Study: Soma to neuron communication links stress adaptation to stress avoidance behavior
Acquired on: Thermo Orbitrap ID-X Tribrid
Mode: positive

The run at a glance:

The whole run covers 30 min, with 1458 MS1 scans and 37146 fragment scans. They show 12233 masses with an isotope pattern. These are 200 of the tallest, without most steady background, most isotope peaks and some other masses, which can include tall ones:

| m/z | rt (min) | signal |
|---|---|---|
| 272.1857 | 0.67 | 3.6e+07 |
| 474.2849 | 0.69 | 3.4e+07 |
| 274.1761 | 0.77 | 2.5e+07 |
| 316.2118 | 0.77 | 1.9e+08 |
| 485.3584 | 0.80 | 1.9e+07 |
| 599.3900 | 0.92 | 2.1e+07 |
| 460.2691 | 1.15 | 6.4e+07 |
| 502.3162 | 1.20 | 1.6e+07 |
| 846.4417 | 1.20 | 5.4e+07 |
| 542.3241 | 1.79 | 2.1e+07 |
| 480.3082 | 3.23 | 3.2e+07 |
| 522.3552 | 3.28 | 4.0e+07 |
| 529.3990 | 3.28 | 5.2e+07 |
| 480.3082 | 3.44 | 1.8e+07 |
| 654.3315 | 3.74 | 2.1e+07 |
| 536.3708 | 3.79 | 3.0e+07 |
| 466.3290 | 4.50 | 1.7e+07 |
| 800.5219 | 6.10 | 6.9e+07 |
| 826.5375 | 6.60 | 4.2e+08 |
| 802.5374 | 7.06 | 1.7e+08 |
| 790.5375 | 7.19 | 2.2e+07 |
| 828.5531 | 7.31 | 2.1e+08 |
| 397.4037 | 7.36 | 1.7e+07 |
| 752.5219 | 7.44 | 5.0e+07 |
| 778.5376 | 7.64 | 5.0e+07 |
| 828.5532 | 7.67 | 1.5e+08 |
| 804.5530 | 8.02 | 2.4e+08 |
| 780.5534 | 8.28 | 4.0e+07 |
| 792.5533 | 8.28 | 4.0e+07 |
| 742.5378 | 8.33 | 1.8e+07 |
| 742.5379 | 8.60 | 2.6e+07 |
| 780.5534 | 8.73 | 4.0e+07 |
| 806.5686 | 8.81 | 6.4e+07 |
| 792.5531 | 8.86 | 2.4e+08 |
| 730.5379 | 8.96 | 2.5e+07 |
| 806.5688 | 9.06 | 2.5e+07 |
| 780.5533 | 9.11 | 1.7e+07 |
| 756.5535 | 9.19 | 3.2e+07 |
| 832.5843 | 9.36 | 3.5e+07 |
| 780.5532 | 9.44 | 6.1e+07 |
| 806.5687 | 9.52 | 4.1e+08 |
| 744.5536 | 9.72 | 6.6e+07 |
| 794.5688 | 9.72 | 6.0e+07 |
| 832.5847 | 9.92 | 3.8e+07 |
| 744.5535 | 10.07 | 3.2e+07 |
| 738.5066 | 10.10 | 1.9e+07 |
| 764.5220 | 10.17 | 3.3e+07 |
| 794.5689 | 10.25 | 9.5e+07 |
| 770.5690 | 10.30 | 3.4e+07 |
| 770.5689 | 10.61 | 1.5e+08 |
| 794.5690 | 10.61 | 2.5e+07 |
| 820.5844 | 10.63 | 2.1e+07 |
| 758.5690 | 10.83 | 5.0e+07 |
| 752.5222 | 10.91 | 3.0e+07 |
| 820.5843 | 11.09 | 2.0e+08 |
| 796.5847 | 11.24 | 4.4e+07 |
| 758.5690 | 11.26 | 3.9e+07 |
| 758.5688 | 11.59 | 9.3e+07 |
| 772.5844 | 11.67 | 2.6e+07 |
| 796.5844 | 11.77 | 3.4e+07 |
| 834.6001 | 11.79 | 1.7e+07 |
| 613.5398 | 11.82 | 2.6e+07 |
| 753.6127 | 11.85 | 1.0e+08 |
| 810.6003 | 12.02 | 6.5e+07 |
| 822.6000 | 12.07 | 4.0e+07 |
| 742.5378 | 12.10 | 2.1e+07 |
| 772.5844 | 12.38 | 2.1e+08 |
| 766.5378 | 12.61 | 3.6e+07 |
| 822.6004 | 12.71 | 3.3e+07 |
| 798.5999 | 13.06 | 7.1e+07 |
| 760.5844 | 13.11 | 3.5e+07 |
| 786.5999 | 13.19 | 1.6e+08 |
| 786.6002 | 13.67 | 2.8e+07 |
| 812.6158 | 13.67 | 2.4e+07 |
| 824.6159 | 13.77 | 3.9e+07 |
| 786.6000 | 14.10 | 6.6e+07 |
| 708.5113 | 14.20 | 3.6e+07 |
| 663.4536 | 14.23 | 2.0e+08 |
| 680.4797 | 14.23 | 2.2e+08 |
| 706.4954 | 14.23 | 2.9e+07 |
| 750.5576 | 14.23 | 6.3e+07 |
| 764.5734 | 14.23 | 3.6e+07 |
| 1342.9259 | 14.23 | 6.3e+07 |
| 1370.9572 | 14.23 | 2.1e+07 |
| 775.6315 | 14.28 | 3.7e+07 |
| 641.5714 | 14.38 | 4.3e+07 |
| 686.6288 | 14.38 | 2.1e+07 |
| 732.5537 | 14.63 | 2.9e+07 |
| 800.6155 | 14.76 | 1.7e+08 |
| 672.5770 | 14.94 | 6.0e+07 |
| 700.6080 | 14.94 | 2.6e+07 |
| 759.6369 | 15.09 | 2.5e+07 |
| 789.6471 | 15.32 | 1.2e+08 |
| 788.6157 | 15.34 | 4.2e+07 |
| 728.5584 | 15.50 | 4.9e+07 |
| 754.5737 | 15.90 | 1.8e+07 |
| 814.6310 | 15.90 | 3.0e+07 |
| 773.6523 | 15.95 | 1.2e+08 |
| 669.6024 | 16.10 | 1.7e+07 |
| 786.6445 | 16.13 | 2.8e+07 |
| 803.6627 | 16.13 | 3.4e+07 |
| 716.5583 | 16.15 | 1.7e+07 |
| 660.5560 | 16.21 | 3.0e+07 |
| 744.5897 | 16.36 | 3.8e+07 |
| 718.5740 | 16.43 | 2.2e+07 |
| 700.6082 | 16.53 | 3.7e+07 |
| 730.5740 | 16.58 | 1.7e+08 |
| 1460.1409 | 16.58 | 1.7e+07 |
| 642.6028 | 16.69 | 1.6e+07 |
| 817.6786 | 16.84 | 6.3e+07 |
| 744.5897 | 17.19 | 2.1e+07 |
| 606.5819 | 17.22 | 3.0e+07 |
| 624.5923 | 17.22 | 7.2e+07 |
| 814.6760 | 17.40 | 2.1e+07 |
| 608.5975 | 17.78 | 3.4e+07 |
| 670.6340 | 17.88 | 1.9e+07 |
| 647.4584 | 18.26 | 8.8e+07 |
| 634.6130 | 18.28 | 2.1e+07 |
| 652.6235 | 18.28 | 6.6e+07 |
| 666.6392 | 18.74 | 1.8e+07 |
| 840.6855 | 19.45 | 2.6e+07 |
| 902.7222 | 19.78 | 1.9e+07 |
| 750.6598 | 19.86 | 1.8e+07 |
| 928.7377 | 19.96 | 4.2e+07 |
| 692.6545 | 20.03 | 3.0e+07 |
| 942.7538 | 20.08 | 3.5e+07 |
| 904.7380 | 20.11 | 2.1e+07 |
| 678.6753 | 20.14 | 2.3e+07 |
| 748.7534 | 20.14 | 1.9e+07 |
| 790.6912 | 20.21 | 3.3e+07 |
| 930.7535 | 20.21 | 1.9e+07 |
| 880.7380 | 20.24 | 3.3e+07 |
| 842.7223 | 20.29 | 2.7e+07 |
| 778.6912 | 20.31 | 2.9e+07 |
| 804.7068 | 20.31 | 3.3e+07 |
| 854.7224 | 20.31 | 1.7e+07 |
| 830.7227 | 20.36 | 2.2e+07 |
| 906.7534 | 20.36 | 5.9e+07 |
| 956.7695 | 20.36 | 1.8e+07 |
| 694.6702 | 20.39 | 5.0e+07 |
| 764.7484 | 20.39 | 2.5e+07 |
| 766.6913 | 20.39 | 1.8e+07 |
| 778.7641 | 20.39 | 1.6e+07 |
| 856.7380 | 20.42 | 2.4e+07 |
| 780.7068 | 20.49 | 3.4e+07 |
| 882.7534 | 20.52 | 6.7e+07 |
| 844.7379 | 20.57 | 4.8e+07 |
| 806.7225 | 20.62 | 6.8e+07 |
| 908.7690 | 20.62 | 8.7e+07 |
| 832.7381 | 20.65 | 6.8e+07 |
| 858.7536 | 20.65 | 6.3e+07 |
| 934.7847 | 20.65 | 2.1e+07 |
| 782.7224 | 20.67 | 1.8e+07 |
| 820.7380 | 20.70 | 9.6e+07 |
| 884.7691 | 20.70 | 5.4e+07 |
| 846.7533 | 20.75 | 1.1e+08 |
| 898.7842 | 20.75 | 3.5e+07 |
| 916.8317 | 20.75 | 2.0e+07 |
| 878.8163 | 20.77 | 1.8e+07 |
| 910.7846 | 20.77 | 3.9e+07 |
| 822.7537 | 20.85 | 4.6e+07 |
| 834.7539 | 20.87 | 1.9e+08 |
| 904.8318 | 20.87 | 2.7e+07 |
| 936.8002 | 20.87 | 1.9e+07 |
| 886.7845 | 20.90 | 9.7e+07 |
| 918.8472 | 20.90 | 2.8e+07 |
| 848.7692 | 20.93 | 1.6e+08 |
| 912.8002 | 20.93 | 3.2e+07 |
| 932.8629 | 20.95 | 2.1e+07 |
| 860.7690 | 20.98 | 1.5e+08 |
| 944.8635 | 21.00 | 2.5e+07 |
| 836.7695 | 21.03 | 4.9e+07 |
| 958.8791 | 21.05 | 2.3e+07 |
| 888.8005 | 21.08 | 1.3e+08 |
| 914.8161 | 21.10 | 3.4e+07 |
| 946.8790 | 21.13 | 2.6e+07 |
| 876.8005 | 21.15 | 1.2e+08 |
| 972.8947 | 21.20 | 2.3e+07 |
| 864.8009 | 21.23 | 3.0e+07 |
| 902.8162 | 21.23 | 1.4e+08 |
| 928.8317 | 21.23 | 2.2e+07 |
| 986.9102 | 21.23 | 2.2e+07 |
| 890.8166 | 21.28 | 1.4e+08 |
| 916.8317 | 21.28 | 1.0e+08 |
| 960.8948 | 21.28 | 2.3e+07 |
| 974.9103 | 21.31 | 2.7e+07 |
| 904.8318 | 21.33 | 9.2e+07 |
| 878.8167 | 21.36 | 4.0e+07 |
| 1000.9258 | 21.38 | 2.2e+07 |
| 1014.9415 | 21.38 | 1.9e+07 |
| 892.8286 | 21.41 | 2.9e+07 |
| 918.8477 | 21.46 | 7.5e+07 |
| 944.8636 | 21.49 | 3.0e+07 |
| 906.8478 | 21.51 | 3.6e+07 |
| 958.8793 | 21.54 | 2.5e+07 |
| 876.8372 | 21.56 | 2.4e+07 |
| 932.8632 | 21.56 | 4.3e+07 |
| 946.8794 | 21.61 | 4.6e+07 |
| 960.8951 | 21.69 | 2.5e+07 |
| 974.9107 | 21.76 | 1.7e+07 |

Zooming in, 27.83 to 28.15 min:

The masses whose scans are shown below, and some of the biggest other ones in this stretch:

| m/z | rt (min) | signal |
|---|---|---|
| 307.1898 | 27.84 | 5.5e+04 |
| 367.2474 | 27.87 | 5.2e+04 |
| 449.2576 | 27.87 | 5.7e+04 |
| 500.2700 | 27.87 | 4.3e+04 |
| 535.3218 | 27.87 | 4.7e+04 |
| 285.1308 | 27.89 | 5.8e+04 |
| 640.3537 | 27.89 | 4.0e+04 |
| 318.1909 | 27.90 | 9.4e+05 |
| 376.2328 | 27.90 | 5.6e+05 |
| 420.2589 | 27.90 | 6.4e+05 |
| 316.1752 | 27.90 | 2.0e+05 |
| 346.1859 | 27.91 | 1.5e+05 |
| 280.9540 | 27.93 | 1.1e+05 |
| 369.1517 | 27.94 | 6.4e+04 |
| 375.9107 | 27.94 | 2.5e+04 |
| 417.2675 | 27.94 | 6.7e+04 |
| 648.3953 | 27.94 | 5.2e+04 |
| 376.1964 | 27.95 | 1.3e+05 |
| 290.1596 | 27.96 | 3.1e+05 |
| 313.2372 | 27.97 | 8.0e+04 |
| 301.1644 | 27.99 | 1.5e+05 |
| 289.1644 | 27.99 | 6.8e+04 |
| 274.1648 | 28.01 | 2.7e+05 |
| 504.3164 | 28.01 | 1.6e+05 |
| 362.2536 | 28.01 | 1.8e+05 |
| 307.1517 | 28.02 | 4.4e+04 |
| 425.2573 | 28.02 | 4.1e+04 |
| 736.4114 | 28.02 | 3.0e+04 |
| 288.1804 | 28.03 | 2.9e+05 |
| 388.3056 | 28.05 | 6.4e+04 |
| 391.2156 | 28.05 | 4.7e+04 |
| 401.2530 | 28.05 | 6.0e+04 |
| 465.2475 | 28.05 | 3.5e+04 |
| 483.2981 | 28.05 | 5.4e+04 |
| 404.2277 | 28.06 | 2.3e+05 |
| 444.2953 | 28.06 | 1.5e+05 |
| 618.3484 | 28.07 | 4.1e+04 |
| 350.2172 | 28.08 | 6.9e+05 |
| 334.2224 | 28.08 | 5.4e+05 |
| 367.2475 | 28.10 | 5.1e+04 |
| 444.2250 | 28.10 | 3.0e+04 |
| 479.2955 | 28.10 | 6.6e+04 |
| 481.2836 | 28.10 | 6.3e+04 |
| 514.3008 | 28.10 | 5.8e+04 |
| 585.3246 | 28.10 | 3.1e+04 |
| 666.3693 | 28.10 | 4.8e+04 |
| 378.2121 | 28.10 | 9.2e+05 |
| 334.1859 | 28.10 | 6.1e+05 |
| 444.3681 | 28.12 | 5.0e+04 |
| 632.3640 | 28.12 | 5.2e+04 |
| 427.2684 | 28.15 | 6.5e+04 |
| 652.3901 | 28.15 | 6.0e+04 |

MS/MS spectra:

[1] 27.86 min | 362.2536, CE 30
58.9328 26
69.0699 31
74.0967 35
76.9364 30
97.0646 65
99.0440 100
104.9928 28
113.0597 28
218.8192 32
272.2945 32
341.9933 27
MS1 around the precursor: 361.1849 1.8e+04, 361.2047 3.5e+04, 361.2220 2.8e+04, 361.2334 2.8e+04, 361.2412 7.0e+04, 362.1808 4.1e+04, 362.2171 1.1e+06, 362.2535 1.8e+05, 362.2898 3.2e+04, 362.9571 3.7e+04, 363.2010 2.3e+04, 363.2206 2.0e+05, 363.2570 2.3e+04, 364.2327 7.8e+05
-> Ion formula C18H36NO6+; adduct and structure open. A better scan would help confirm this. Estimated probability 0.93. The spectrum may be mixed.
Assigned peaks: 69.0699: C5H9+; 74.0967: C4H12N+; 97.0646: C6H9O+; 99.0440: C5H7O2+; 113.0597: C6H9O2+

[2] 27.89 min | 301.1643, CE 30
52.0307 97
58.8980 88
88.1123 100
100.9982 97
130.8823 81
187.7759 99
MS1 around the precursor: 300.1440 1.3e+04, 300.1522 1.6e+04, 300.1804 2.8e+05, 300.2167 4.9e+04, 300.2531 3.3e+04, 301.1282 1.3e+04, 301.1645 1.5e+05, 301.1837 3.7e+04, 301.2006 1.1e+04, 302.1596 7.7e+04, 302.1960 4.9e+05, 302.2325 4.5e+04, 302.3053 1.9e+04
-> Best ion formula, uncertain: C15H25O6+. Another ion of the same compound would help confirm this. Much of the strong signal is not assigned to this ion.

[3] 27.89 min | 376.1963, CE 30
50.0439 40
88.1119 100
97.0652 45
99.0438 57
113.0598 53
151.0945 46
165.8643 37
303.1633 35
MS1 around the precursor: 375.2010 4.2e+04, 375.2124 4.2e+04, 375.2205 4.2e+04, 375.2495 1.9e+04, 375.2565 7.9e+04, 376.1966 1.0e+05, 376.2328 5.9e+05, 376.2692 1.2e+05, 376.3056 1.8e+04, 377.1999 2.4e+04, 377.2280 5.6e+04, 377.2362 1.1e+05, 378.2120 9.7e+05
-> Best ion formula, uncertain: C17H30NO8+. Estimated probability 0.57. The spectrum may be mixed.
Assigned peaks: 88.1119: C5H14N+; 97.0652: C6H9O+; 99.0438: C5H7O2+; 113.0598: C6H9O2+

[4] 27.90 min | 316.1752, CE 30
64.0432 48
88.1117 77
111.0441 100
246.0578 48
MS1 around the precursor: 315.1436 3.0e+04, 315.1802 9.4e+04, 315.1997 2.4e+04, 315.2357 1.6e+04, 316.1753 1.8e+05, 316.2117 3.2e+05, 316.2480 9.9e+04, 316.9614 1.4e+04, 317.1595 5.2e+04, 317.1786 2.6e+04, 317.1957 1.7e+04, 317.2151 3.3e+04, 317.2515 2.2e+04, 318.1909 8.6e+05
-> Ion formula C15H26NO6+; adduct and structure open. A better scan would help confirm this. Estimated probability 0.94. The spectrum may be mixed.
Assigned peaks: 88.1117: C5H14N+; 111.0441: C6H7O2+

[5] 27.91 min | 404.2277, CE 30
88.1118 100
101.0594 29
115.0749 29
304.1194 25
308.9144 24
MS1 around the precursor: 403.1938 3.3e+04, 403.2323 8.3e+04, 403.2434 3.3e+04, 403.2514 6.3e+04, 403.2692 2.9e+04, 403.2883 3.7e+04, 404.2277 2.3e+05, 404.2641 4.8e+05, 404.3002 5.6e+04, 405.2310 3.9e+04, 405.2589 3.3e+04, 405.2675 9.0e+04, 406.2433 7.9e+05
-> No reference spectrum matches. No confident formula. Small ions: 115.0749 C6H11O2+, 101.0594 C5H9O2+, 88.1118 C5H14N+. The spectrum may be mixed.

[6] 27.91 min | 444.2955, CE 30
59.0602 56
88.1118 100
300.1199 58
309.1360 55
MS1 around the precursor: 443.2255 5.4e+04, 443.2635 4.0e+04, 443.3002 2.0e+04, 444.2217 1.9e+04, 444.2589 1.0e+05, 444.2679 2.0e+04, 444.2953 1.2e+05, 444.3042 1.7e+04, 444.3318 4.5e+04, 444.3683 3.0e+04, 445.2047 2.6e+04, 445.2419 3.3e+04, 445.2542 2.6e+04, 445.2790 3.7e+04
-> Best ion formula, uncertain: C23H42NO7+. A better scan would help confirm this. Estimated probability 0.83. The spectrum may be mixed.
Assigned peaks: 88.1118: C5H14N+; 300.1199: C14H20O7+•

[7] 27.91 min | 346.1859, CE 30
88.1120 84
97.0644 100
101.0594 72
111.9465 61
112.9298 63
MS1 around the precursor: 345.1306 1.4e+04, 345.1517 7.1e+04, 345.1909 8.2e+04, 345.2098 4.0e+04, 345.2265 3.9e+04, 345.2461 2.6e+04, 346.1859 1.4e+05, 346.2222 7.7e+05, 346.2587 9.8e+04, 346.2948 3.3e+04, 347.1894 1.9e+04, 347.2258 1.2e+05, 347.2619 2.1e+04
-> Best ion formula, uncertain: C16H28NO7+. Estimated probability 0.54. The spectrum may be mixed.
Assigned peaks: 88.1120: C5H14N+; 97.0644: C6H9O+; 101.0594: C5H9O2+

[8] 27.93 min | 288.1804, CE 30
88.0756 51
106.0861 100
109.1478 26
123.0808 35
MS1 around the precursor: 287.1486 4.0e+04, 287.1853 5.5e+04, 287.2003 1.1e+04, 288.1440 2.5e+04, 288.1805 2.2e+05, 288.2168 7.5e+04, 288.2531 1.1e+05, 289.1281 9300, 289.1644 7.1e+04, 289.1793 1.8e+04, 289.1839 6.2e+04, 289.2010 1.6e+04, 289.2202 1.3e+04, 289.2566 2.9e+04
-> Ion formula C14H26NO5+; adduct and structure open. Estimated probability 0.96.
Chance of each structure for C14H25NO5 [M+H]+: COCC(CO)NC(=O)CC1(CC(=O)O)CCCCC1 (0.04); O=C(O)CC1(CC(=O)N(CCO)CCO)CCCCC1 (0.04); COC(=O)C=C(N(CCO)CCO)C1(O)CCCCC1 (0.03); O=C(O)CC1(CC(=O)NCCOCCO)CCCCC1 (0.03); something else (0.86)
Assigned peaks: 88.0756: C4H10NO+; 106.0861: C4H12NO2+; 123.0808: C8H11O+

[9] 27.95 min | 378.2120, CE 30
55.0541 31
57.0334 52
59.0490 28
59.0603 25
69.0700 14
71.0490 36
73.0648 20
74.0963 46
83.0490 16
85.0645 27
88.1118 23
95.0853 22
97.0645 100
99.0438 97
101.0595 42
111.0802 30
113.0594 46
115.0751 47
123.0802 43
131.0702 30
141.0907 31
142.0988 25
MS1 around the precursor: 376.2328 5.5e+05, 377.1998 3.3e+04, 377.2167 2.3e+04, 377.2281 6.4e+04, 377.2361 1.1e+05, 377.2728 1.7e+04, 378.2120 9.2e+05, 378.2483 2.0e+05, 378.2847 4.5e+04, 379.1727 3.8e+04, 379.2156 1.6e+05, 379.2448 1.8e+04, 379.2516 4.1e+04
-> Best ion formula, uncertain: C17H32NO8+. Estimated probability 0.81.
Assigned peaks: 55.0541: C4H7+; 57.0334: C3H5O+; 59.0490: C3H7O+; 69.0700: C5H9+; 71.0490: C4H7O+; 73.0648: C4H9O+; 83.0490: C5H7O+; 85.0645: C5H9O+; 95.0853: C7H11+; 97.0645: C6H9O+; 99.0438: C5H7O2+; 101.0595: C5H9O2+; 111.0802: C7H11O+; 113.0594: C6H9O2+; 115.0751: C6H11O2+; 123.0802: C8H11O+; 131.0702: C6H11O3+; 141.0907: C8H13O2+

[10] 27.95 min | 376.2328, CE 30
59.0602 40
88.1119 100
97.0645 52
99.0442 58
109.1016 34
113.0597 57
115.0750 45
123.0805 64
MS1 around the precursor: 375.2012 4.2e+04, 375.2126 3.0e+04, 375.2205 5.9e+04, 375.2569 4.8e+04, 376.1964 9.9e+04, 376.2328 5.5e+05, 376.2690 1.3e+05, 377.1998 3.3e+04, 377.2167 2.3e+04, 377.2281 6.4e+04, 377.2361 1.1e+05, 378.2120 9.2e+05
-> Best ion formula, uncertain: C18H34NO7+. Estimated probability 0.67.
Assigned peaks: 88.1119: C5H14N+; 97.0645: C6H9O+; 99.0442: C5H7O2+; 109.1016: C8H13+; 113.0597: C6H9O2+; 115.0750: C6H11O2+; 123.0805: C8H11O+

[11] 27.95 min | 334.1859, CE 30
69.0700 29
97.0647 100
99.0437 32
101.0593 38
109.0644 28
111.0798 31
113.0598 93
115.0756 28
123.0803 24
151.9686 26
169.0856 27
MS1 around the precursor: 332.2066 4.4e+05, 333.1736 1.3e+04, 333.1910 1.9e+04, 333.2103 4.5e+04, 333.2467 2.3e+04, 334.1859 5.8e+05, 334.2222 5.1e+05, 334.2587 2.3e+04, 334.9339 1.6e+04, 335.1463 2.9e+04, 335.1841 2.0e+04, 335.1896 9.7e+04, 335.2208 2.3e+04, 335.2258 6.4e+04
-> Ion formula C15H28NO7+; adduct and structure open. Estimated probability 0.97.
Assigned peaks: 69.0700: C5H9+; 97.0647: C6H9O+; 99.0437: C5H7O2+; 101.0593: C5H9O2+; 109.0644: C7H9O+; 111.0798: C7H11O+; 113.0598: C6H9O2+; 115.0756: C6H11O2+; 123.0803: C8H11O+; 169.0856: C9H13O3+

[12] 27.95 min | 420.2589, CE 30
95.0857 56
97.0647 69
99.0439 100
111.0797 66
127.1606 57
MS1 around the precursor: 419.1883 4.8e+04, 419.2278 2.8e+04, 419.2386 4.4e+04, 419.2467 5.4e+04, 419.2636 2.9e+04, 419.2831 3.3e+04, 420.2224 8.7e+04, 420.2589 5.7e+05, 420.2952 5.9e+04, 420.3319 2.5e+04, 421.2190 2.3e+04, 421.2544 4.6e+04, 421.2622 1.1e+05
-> Ion formula C20H38NO8+; adduct and structure open. Estimated probability 0.92.
Assigned peaks: 95.0857: C7H11+; 97.0647: C6H9O+; 99.0439: C5H7O2+; 111.0797: C7H11O+

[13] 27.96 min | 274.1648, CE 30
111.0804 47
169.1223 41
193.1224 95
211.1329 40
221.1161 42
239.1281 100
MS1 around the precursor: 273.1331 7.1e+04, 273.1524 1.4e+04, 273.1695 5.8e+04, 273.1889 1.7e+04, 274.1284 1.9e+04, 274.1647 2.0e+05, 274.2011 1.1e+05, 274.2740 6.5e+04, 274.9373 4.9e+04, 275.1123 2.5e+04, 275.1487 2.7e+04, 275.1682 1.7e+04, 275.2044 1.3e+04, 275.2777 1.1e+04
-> Likely formula C13H20O5 ([M+NH4]+, ion C13H24NO5+). Estimated probability 0.98.
Assigned peaks: 111.0804: C7H11O+; 169.1223: C10H17O2+; 193.1224: C12H17O2+; 211.1329: C12H19O3+ loss of CH5NO2; 221.1161: C13H17O3+ loss of 2 H2O + NH3; 239.1281: C13H19O4+ loss of H2O + NH3

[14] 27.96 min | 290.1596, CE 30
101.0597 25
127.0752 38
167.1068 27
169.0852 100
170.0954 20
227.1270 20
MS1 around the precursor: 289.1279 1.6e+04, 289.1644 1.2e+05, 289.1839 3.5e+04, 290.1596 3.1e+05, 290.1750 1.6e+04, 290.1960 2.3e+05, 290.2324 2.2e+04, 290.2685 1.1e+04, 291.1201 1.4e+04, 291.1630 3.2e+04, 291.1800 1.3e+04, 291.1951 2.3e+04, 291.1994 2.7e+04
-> Ion formula C13H24NO6+; adduct and structure open. Estimated probability 0.97.
Assigned peaks: 101.0597: C5H9O2+; 127.0752: C7H11O2+; 167.1068: C10H15O2+; 169.0852: C9H13O3+; 170.0954: C12H12N+; 227.1270: C12H19O4+ loss of CH5NO2

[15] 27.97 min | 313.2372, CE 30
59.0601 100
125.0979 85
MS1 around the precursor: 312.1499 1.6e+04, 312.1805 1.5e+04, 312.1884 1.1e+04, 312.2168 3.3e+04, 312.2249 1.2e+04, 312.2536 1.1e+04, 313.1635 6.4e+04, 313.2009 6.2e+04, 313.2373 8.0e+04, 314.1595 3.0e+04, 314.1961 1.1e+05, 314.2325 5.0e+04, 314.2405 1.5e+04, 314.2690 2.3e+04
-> Best ion formula, uncertain: C18H33O4+. A better scan would help confirm this. Much of the strong signal is not assigned to this ion. The spectrum may be mixed.

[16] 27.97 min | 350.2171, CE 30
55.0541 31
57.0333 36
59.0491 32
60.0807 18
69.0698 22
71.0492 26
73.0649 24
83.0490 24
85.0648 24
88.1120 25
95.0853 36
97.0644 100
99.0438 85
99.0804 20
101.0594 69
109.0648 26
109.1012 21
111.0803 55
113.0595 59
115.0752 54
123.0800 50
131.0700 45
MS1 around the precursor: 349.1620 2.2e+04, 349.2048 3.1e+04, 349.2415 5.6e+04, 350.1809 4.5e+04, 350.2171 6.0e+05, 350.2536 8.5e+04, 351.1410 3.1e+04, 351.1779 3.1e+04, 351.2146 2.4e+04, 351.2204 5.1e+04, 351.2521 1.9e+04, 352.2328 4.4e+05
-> Ion formula C16H32NO7+; adduct and structure open. Estimated probability 1.00.
Assigned peaks: 55.0541: C4H7+; 57.0333: C3H5O+; 59.0491: C3H7O+; 69.0698: C5H9+; 71.0492: C4H7O+; 73.0649: C4H9O+; 83.0490: C5H7O+; 85.0648: C5H9O+; 95.0853: C7H11+; 97.0644: C6H9O+; 99.0438: C5H7O2+; 99.0804: C6H11O+; 101.0594: C5H9O2+; 109.0648: C7H9O+; 109.1012: C8H13+; 111.0803: C7H11O+; 113.0595: C6H9O2+; 115.0752: C6H11O2+; 123.0800: C8H11O+; 131.0700: C6H11O3+

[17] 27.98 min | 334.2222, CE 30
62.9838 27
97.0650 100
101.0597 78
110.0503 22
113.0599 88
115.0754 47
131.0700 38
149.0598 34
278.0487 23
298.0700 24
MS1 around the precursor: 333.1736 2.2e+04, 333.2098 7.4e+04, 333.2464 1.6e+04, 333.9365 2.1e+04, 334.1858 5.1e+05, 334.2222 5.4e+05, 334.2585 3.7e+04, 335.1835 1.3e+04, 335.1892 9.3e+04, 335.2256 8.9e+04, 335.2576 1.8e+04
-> Ion formula C16H32NO6+; adduct and structure open. Estimated probability 0.95.
Assigned peaks: 97.0650: C6H9O+; 101.0597: C5H9O2+; 113.0599: C6H9O2+; 115.0754: C6H11O2+; 131.0700: C6H11O3+; 149.0598: C9H9O2+

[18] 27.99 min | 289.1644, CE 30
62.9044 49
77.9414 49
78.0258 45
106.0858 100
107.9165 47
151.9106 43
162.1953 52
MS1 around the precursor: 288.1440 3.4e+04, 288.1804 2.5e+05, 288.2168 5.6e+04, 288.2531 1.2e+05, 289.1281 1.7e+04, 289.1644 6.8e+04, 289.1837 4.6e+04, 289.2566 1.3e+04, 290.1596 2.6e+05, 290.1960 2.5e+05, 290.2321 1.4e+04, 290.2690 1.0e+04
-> Best ion formula, uncertain: C14H25O6+. Another ion of the same compound would help confirm this. Much of the strong signal is not assigned to this ion. The spectrum may be mixed.

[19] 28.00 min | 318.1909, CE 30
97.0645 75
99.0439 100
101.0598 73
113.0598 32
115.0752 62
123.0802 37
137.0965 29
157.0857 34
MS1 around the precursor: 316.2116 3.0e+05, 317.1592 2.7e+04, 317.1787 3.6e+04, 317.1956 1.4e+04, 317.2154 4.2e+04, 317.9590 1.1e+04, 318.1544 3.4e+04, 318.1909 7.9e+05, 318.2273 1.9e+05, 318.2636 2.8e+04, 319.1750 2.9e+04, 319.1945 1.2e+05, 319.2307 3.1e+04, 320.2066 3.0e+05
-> Likely formula C15H24O6 ([M+NH4]+, ion C15H28NO6+). Estimated probability 0.88.
Assigned peaks: 97.0645: C6H9O+; 99.0439: C5H7O2+; 101.0598: C5H9O2+; 113.0598: C6H9O2+; 115.0752: C6H11O2+; 123.0802: C8H11O+; 137.0965: C9H13O+; 157.0857: C8H13O3+

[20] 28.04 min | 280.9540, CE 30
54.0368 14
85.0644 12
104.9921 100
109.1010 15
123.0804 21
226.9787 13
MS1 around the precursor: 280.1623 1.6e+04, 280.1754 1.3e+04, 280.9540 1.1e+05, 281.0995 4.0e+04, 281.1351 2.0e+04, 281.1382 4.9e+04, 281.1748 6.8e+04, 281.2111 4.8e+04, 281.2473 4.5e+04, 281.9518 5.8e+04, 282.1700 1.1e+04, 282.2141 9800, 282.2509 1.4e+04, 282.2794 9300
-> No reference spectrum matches. No confident formula. The spectrum may be mixed.

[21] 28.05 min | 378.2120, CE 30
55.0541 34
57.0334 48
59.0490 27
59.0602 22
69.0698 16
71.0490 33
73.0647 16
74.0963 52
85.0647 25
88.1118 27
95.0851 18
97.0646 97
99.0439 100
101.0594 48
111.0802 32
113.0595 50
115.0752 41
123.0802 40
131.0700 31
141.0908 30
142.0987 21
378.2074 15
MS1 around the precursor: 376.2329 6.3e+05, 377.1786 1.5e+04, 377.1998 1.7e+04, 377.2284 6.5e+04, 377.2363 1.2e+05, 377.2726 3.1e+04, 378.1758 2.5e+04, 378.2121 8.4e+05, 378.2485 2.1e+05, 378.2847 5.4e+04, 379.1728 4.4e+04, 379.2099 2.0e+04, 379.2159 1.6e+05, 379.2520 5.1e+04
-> Ion formula C17H32NO8+; adduct and structure open. Estimated probability 0.91.
Assigned peaks: 55.0541: C4H7+; 57.0334: C3H5O+; 59.0490: C3H7O+; 69.0698: C5H9+; 71.0490: C4H7O+; 73.0647: C4H9O+; 85.0647: C5H9O+; 95.0851: C7H11+; 97.0646: C6H9O+; 99.0439: C5H7O2+; 101.0594: C5H9O2+; 111.0802: C7H11O+; 113.0595: C6H9O2+; 115.0752: C6H11O2+; 123.0802: C8H11O+; 131.0700: C6H11O3+; 141.0908: C8H13O2+; 378.2074: precursor

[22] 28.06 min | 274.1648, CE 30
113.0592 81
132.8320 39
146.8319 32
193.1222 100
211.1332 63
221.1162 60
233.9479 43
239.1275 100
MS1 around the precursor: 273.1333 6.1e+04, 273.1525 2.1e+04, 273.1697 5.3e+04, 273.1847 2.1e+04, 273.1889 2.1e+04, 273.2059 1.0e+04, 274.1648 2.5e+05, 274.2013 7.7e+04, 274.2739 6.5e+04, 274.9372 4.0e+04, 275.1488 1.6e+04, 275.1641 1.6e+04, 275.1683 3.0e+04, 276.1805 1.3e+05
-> Likely formula C13H20O5 ([M+NH4]+, ion C13H24NO5+). Estimated probability 0.96.
Assigned peaks: 113.0592: C6H9O2+; 193.1222: C12H17O2+; 211.1332: C12H19O3+ loss of CH5NO2; 221.1162: C13H17O3+ loss of 2 H2O + NH3; 239.1275: C13H19O4+ loss of H2O + NH3

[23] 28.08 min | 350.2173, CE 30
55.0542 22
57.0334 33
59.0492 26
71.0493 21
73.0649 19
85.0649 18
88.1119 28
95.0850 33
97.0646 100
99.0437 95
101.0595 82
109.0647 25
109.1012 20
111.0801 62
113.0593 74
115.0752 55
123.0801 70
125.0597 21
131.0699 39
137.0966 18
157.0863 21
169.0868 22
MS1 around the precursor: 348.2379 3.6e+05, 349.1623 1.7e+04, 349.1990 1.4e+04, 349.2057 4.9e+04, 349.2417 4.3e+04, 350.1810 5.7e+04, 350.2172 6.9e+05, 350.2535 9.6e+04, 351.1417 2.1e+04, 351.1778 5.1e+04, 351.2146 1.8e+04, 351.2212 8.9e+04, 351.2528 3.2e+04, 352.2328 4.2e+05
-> Ion formula C16H32NO7+; adduct and structure open. Estimated probability 1.00.
Assigned peaks: 55.0542: C4H7+; 57.0334: C3H5O+; 59.0492: C3H7O+; 71.0493: C4H7O+; 73.0649: C4H9O+; 85.0649: C5H9O+; 95.0850: C7H11+; 97.0646: C6H9O+; 99.0437: C5H7O2+; 101.0595: C5H9O2+; 109.0647: C7H9O+; 109.1012: C8H13+; 111.0801: C7H11O+; 113.0593: C6H9O2+; 115.0752: C6H11O2+; 123.0801: C8H11O+; 125.0597: C7H9O2+; 131.0699: C6H11O3+; 137.0966: C9H13O+; 157.0863: C8H13O3+

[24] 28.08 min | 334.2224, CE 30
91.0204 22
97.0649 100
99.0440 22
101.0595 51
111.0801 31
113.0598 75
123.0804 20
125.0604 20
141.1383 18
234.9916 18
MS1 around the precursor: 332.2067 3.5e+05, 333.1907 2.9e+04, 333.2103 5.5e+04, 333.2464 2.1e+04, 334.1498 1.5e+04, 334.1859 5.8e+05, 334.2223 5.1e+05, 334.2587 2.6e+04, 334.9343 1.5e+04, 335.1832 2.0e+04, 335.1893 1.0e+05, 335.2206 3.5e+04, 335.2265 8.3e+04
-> Ion formula C16H32NO6+; adduct and structure open. Estimated probability 0.92.
Assigned peaks: 97.0649: C6H9O+; 99.0440: C5H7O2+; 101.0595: C5H9O2+; 111.0801: C7H11O+; 113.0598: C6H9O2+; 123.0804: C8H11O+; 125.0604: C7H9O2+

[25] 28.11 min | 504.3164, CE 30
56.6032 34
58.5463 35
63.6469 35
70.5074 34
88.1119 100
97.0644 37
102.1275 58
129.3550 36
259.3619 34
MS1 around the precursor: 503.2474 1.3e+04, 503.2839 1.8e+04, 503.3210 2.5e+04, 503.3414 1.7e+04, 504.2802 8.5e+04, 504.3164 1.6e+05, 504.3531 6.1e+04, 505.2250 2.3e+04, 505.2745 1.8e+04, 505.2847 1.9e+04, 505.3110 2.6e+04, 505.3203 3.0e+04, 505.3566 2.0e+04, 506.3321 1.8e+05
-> Best ion formula, uncertain: C25H46NO9+. Much of the strong signal is not assigned to this ion.

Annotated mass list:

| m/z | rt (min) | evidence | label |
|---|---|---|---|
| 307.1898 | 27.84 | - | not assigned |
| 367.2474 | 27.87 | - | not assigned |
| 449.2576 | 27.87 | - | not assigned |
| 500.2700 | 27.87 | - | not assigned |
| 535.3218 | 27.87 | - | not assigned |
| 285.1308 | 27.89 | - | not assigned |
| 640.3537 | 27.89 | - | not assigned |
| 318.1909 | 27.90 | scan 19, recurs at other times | probably C15H24O6 [M+NH4]+ (perhaps background, or a peak's tail) |
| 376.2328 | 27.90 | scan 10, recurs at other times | tentatively C18H34NO7+ (perhaps background, or a peak's tail) |
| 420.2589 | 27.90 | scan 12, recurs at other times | C20H38NO8+ (perhaps background, or a peak's tail) |
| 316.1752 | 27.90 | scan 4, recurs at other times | probably C15H26NO6+ (the spectrum may be mixed) (perhaps background, or a peak's tail) |
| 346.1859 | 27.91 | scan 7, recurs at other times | tentatively C16H28NO7+ (the spectrum may be mixed) (perhaps background, or a peak's tail) |
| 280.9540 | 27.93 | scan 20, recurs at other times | not assigned (perhaps background, or a peak's tail) |
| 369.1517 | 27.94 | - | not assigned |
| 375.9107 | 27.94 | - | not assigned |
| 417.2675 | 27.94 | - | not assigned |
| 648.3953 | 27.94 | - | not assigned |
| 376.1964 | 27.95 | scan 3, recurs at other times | tentatively C17H30NO8+ (the spectrum may be mixed) (perhaps background, or a peak's tail) |
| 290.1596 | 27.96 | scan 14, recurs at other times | C13H24NO6+ (perhaps background, or a peak's tail) |
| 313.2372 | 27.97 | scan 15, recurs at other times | tentatively C18H33O4+ (the spectrum may be mixed) (perhaps background, or a peak's tail) |
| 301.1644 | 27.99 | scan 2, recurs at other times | tentatively C15H25O6+ (the spectrum may be mixed) (perhaps background, or a peak's tail) |
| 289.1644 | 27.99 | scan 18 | tentatively C14H25O6+ (the spectrum may be mixed) |
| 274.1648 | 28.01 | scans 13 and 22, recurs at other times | probably C13H20O5 [M+NH4]+ (perhaps background, or a peak's tail) |
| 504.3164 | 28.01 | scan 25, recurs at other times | tentatively C25H46NO9+ (the spectrum may be mixed) (perhaps background, or a peak's tail) |
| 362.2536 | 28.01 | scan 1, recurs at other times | probably C18H36NO6+ (the spectrum may be mixed) (perhaps background, or a peak's tail) |
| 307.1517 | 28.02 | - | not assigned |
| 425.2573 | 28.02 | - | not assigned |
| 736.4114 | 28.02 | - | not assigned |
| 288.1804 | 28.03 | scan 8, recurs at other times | C14H26NO5+ (perhaps background, or a peak's tail) |
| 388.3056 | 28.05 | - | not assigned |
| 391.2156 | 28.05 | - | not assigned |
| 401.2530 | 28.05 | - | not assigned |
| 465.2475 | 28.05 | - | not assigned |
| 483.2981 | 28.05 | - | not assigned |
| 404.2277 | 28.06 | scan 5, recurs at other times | not assigned (perhaps background, or a peak's tail) |
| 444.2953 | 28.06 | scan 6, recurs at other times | tentatively C23H42NO7+ (the spectrum may be mixed) (perhaps background, or a peak's tail) |
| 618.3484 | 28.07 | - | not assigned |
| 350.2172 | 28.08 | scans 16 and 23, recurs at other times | C16H32NO7+ (perhaps background, or a peak's tail) |
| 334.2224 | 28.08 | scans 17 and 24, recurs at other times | C16H32NO6+ (perhaps background, or a peak's tail) |
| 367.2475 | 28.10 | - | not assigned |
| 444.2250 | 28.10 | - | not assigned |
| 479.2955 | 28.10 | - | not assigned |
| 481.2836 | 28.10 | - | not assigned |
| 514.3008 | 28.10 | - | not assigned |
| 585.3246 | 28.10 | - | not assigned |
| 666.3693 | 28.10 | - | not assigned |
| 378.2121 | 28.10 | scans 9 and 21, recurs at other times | tentatively C17H32NO8+ (perhaps background, or a peak's tail) |
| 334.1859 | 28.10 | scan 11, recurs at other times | C15H28NO7+ (perhaps background, or a peak's tail) |
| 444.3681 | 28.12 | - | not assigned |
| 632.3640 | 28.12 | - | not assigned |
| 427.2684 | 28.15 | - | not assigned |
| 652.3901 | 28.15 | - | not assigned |